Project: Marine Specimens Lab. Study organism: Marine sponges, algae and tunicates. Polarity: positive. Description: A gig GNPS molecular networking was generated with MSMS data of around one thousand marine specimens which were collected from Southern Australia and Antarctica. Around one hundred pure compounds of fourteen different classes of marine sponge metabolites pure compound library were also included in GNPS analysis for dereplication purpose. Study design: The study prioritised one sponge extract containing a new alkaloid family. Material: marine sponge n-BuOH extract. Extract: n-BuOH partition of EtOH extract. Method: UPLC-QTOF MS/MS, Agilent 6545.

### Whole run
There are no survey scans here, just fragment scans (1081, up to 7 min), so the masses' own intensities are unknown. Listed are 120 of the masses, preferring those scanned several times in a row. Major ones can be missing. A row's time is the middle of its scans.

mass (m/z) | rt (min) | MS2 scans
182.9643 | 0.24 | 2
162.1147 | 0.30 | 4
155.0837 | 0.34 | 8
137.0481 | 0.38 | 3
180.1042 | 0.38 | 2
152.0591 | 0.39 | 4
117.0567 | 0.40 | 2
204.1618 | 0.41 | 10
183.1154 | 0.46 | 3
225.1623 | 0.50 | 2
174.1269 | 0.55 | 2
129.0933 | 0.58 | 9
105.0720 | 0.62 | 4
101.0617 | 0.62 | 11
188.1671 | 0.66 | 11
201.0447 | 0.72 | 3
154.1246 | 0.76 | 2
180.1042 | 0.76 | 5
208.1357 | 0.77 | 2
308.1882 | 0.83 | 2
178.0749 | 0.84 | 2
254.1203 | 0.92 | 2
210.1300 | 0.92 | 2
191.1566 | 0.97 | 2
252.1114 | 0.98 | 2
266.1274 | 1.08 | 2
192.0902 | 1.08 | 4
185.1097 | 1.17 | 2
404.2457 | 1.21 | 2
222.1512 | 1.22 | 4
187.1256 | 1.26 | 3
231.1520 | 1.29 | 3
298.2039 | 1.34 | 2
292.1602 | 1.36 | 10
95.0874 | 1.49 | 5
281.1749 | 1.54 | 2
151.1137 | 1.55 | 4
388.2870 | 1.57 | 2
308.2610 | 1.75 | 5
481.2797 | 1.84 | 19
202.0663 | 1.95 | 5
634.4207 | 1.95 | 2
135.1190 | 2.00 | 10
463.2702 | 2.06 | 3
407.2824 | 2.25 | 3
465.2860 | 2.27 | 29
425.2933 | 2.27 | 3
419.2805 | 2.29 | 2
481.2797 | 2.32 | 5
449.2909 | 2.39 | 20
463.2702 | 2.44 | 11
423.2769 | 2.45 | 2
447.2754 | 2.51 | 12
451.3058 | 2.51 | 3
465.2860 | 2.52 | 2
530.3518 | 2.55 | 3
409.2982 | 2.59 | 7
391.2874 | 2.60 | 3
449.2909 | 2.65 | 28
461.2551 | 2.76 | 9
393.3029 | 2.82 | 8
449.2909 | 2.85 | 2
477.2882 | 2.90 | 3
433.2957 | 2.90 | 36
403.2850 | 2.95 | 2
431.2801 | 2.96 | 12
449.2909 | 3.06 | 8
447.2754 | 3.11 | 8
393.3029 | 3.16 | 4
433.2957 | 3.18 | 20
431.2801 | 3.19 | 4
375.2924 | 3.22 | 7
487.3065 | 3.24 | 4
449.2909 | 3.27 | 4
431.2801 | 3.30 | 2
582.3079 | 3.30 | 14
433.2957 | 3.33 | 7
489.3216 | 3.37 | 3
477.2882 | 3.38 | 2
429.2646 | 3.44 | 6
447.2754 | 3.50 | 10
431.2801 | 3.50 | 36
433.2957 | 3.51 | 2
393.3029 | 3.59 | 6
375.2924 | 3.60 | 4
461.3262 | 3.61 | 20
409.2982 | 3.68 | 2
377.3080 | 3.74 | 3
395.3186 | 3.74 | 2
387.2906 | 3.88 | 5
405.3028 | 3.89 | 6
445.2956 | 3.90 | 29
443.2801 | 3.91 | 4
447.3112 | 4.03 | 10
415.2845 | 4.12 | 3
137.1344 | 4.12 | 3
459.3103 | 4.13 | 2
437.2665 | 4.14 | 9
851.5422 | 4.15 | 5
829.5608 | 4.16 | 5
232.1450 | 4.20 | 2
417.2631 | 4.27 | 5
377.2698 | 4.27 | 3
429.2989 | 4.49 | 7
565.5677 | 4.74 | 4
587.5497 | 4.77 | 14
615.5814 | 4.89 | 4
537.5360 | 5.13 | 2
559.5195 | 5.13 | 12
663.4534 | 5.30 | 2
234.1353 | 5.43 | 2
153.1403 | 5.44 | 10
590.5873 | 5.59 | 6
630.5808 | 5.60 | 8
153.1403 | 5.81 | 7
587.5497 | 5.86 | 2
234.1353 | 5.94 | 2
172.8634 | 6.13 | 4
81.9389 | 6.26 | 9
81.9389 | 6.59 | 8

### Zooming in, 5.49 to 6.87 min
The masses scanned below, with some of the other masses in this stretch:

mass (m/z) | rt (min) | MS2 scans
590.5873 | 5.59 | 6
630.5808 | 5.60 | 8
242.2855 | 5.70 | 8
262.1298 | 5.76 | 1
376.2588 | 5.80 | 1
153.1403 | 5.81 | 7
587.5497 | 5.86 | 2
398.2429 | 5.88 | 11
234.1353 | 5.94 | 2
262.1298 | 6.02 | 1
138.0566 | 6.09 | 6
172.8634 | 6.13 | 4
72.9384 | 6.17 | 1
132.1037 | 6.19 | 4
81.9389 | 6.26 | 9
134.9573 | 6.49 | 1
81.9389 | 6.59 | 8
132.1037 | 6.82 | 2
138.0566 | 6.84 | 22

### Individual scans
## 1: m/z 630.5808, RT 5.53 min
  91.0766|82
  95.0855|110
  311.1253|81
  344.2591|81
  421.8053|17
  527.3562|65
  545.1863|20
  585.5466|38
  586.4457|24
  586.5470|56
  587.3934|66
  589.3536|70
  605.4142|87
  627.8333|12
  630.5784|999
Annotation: Low-mass fragments fit 95.0855 C7H11+, 91.0766 C4H11O2+.

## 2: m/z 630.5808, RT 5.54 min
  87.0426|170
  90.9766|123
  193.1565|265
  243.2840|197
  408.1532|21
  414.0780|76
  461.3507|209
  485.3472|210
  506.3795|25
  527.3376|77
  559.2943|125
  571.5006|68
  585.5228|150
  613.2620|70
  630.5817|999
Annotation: Mass differences fit C2H7N to 585.5228. Low-mass fragments fit 87.0426 C4H7O2+.

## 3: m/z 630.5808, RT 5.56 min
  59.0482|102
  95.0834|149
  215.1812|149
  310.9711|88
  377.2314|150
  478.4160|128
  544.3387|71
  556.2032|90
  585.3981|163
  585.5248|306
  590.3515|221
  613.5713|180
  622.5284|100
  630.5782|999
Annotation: Mass differences fit C2H7N to 585.5248. Low-mass fragments fit 59.0482 C3H7O+.

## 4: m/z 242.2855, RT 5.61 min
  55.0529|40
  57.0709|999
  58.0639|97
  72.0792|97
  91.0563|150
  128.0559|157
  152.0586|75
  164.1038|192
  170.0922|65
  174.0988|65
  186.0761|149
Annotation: The ion is C16H36N+. This scan alone may not settle the call.
Assigned peaks:
- 55.0529 = C4H7+
- 57.0709 = C4H9+ (C12H27N lost)
- 58.0639 = C3H8N+ (C13H28 lost)
- 72.0792 = C4H10N+ (C12H26 lost)

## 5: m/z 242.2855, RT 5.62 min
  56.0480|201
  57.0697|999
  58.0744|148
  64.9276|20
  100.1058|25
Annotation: Ion formula probably C16H36N+.
Assigned peaks:
- 57.0697 = C4H9+ (C12H27N lost)

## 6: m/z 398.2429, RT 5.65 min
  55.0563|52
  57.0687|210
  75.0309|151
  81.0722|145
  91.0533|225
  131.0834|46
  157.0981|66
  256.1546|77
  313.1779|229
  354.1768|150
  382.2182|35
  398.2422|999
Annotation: Ion formula probably C23H32N3O3+. This scan alone may not settle the call.
Assigned peaks:
- 57.0687 = C4H9+
- 91.0533 = C7H7+
- 157.0981 = C7H13N2O2+
- 313.1779 = C20H25O3+ (C3H7N3 lost)
- 398.2422 = C23H32N3O3+ (precursor)

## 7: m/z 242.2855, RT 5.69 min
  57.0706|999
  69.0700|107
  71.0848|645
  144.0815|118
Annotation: The ion is C16H36N+.
Assigned peaks:
- 57.0706 = C4H9+ (C12H27N lost)
- 69.0700 = C5H9+
- 71.0848 = C5H11+ (C11H25N lost)

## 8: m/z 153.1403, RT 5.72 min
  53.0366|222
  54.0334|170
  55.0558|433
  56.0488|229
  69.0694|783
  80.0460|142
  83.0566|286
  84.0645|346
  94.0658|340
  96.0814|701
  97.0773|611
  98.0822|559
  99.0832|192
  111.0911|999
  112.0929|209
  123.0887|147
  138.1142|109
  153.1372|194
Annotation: The ion is C9H17N2+.
Assigned peaks:
- 54.0334 = C3H4N+ (C6H13N lost)
- 56.0488 = C3H6N+ (C6H11N lost)
- 69.0694 = C5H9+ (C4H8N2 lost)
- 94.0658 = C6H8N+ (C3H9N lost)
- 96.0814 = C6H10N+ (C3H7N lost)
- 97.0773 = C5H9N2+ (C4H8 lost)
- 111.0911 = C6H11N2+ (C3H6 lost)
- 153.1372 = C9H17N2+ (precursor)

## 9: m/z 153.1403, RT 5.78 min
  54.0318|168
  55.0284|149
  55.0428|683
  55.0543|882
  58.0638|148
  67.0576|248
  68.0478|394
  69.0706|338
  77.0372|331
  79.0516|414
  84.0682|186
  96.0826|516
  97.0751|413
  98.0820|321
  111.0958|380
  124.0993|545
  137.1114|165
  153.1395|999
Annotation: The ion is C9H17N2+.
Assigned peaks:
- 55.0284 = C2H3N2+ (C7H14 lost)
- 55.0543 = C4H7+ (C5H10N2 lost)
- 58.0638 = C3H8N+ (C6H9N lost)
- 69.0706 = C5H9+ (C4H8N2 lost)
- 77.0372 = C6H5+
- 97.0751 = C5H9N2+ (C4H8 lost)
- 153.1395 = C9H17N2+ (precursor)

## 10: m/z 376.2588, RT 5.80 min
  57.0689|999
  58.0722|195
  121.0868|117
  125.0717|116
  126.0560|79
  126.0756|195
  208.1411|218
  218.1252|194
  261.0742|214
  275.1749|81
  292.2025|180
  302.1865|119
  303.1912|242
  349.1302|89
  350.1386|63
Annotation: Ion C21H34N3O3+, likely [M+H]+ of C21H33N3O3; structure open.
Assigned peaks:
- 57.0689 = C4H9+
- 121.0868 = C5H13O3+
- 125.0717 = C6H9N2O+
- 126.0560 = C6H8NO2+
- 275.1749 = C16H23N2O2+ (C5H11NO lost)
- 292.2025 = C16H26N3O2+ (C5H8O lost)
- 302.1865 = C17H24N3O2+ (C4H10O lost)
Possible structures for C21H33N3O3 [M+H]+ (probability):
- 0.13 CC(C)(C)C(=O)Nc1cc(NC(=O)C(C)(C)C)cc(NC(=O)C(C)(C)C)c1
- 0.87 none of these

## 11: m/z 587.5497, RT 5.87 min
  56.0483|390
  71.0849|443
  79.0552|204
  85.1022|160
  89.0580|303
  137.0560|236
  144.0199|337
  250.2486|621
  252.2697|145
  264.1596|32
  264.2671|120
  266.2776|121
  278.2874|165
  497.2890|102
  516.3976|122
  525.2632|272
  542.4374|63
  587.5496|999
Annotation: Low-mass fragments fit 85.1022 C6H13+, 79.0552 C6H7+, 71.0849 C5H11+, 56.0483 C3H6N+.

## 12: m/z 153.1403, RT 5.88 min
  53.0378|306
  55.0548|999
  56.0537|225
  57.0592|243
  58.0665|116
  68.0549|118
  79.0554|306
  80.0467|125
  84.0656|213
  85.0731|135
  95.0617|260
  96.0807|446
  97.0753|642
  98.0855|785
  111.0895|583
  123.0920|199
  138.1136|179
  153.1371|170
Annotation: The ion is C9H17N2+.
Assigned peaks:
- 53.0378 = C4H5+ (C5H12N2 lost)
- 55.0548 = C4H7+ (C5H10N2 lost)
- 58.0665 = C3H8N+ (C6H9N lost)
- 79.0554 = C6H7+ (C3H10N2 lost)
- 95.0617 = C5H7N2+ (C4H10 lost)
- 96.0807 = C6H10N+ (C3H7N lost)
- 97.0753 = C5H9N2+ (C4H8 lost)
- 123.0920 = C7H11N2+ (C2H6 lost)
- 153.1371 = C9H17N2+ (precursor)

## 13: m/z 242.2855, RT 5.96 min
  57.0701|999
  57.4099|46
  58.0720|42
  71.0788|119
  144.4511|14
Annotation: Ion formula probably C16H36N+.
Assigned peaks:
- 57.0701 = C4H9+ (C12H27N lost)

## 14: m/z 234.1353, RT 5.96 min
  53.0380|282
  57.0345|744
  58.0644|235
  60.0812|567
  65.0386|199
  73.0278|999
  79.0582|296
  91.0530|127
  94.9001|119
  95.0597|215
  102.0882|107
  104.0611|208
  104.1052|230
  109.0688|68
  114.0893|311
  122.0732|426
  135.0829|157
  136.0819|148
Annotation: Low-mass fragments fit 60.0812 C3H10N+, 58.0644 C3H8N+, 57.0345 C3H5O+.

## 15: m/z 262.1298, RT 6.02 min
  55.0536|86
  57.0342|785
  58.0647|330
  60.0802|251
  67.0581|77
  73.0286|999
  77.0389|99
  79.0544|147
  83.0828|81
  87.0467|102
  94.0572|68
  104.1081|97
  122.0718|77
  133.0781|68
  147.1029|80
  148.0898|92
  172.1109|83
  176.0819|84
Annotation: Low-mass fragments fit 104.1081 C5H14NO+, 79.0544 C6H7+, 77.0389 C6H5+, 73.0286 C3H5O2+, 60.0802 C3H10N+, 58.0647 C3H8N+, 57.0342 C3H5O+, 55.0536 C4H7+.

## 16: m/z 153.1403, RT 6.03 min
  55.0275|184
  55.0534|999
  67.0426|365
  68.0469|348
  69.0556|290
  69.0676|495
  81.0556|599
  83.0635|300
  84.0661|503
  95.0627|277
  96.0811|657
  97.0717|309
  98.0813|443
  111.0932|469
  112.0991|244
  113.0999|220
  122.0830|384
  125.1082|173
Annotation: Mass differences fit C2H4 to 125.1082, C3H6 to 111.0932. Low-mass fragments fit 125.1082 C7H13N2+, 96.0811 C6H10N+.

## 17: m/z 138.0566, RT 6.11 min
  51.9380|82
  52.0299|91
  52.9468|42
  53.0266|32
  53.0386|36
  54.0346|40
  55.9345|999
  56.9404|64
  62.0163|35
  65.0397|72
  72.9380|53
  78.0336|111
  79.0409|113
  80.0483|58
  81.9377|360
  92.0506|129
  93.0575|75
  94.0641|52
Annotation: Mass differences fit CH2O2 to 92.0506. Low-mass fragments fit 78.0336 C5H4N+, 65.0397 C5H5+.

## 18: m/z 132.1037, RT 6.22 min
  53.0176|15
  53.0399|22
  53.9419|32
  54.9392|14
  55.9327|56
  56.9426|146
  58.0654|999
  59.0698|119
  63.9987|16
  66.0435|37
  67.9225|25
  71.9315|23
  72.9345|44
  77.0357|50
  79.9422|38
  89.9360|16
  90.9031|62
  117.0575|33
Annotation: Ion C6H14NO2+, likely [M+H]+ of C6H13NO2; structure open.
Assigned peaks:
- 58.0654 = C3H8N+ (C3H6O2 lost)

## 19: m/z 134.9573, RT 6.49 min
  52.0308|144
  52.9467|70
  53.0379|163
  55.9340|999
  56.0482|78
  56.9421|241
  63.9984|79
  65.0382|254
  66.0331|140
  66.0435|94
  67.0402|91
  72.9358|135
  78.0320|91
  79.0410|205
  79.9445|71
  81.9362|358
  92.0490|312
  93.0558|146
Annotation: Unknown.

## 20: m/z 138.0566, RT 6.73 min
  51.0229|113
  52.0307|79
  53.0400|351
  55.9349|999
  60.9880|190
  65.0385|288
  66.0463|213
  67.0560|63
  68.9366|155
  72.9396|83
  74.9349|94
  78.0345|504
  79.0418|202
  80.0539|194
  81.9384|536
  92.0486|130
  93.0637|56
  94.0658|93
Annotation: Low-mass fragments fit 94.0658 C6H8N+, 78.0345 C5H4N+, 65.0385 C5H5+, 53.0400 C4H5+, 51.0229 C4H3+.

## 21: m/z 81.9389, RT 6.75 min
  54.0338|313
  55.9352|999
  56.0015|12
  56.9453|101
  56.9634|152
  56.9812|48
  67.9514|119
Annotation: Reads as inorganic or metal-containing ion.

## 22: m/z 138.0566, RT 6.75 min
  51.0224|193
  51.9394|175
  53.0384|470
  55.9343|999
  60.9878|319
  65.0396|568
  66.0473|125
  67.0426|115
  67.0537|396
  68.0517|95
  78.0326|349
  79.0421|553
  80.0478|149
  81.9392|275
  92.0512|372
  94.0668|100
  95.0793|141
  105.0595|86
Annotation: Mass differences fit CO2 to 94.0668, CH2O2 to 92.0512. Low-mass fragments fit 65.0396 C5H5+, 53.0384 C4H5+.

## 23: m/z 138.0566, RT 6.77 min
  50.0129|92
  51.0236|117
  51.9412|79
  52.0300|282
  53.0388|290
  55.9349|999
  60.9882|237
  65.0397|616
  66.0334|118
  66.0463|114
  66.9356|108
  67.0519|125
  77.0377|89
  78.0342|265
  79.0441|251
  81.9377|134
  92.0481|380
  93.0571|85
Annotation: Low-mass fragments fit 78.0342 C5H4N+, 65.0397 C5H5+, 53.0388 C4H5+, 51.0236 C4H3+.

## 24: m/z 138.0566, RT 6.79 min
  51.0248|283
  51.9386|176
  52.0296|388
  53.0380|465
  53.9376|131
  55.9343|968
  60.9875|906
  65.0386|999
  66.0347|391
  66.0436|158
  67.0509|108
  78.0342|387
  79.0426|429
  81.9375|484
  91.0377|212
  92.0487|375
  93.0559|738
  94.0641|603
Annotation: Low-mass fragments fit 78.0342 C5H4N+, 66.0347 C4H4N+, 65.0386 C5H5+.

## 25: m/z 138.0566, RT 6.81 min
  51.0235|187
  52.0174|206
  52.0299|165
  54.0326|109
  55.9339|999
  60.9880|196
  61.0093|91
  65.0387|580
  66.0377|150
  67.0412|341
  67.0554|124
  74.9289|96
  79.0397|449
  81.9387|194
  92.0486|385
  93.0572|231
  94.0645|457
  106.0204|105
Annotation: Low-mass fragments fit 67.0554 C5H7+, 65.0387 C5H5+, 51.0235 C4H3+.

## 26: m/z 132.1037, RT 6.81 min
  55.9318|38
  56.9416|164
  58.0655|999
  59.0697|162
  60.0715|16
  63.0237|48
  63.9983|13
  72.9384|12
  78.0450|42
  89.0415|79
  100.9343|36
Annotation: Ion C6H14NO2+, likely [M+H]+ of C6H13NO2; structure open.
Assigned peaks:
- 58.0655 = C3H8N+ (C3H6O2 lost)
- 63.0237 = C5H3+

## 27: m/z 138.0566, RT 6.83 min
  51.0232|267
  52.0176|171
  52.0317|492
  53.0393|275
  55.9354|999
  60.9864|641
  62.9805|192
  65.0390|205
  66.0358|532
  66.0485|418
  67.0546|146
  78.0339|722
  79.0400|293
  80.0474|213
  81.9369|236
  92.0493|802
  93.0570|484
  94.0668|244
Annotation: Mass differences fit CO2 to 94.0668. Low-mass fragments fit 92.0493 C6H6N+, 78.0339 C5H4N+, 65.0390 C5H5+, 53.0393 C4H5+, 51.0232 C4H3+.

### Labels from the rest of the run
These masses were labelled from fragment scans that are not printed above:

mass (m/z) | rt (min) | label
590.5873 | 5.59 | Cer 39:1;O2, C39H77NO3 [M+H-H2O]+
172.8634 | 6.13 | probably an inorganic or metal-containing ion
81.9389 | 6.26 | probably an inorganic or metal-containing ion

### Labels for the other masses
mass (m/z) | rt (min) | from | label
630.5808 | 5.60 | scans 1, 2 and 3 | not assigned
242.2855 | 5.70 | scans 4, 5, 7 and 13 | probably C16H36N+
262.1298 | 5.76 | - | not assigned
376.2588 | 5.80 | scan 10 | probably C21H33N3O3 [M+H]+
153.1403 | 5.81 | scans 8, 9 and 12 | C9H17N2+
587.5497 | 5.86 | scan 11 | not assigned
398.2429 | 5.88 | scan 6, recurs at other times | tentatively C23H32N3O3+ (perhaps background, or a peak's tail)
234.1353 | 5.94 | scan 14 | not assigned
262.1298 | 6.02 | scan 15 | not assigned
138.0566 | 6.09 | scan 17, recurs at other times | not assigned (perhaps background, or a peak's tail)
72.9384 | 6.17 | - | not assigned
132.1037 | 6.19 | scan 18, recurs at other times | probably C6H13NO2 [M+H]+ (perhaps background, or a peak's tail)
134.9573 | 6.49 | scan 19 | not assigned
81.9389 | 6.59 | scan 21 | probably an inorganic or metal-containing ion
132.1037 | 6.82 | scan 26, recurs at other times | probably C6H13NO2 [M+H]+ (perhaps background, or a peak's tail)
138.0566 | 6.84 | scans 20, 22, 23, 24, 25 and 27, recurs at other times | not assigned (perhaps background, or a peak's tail)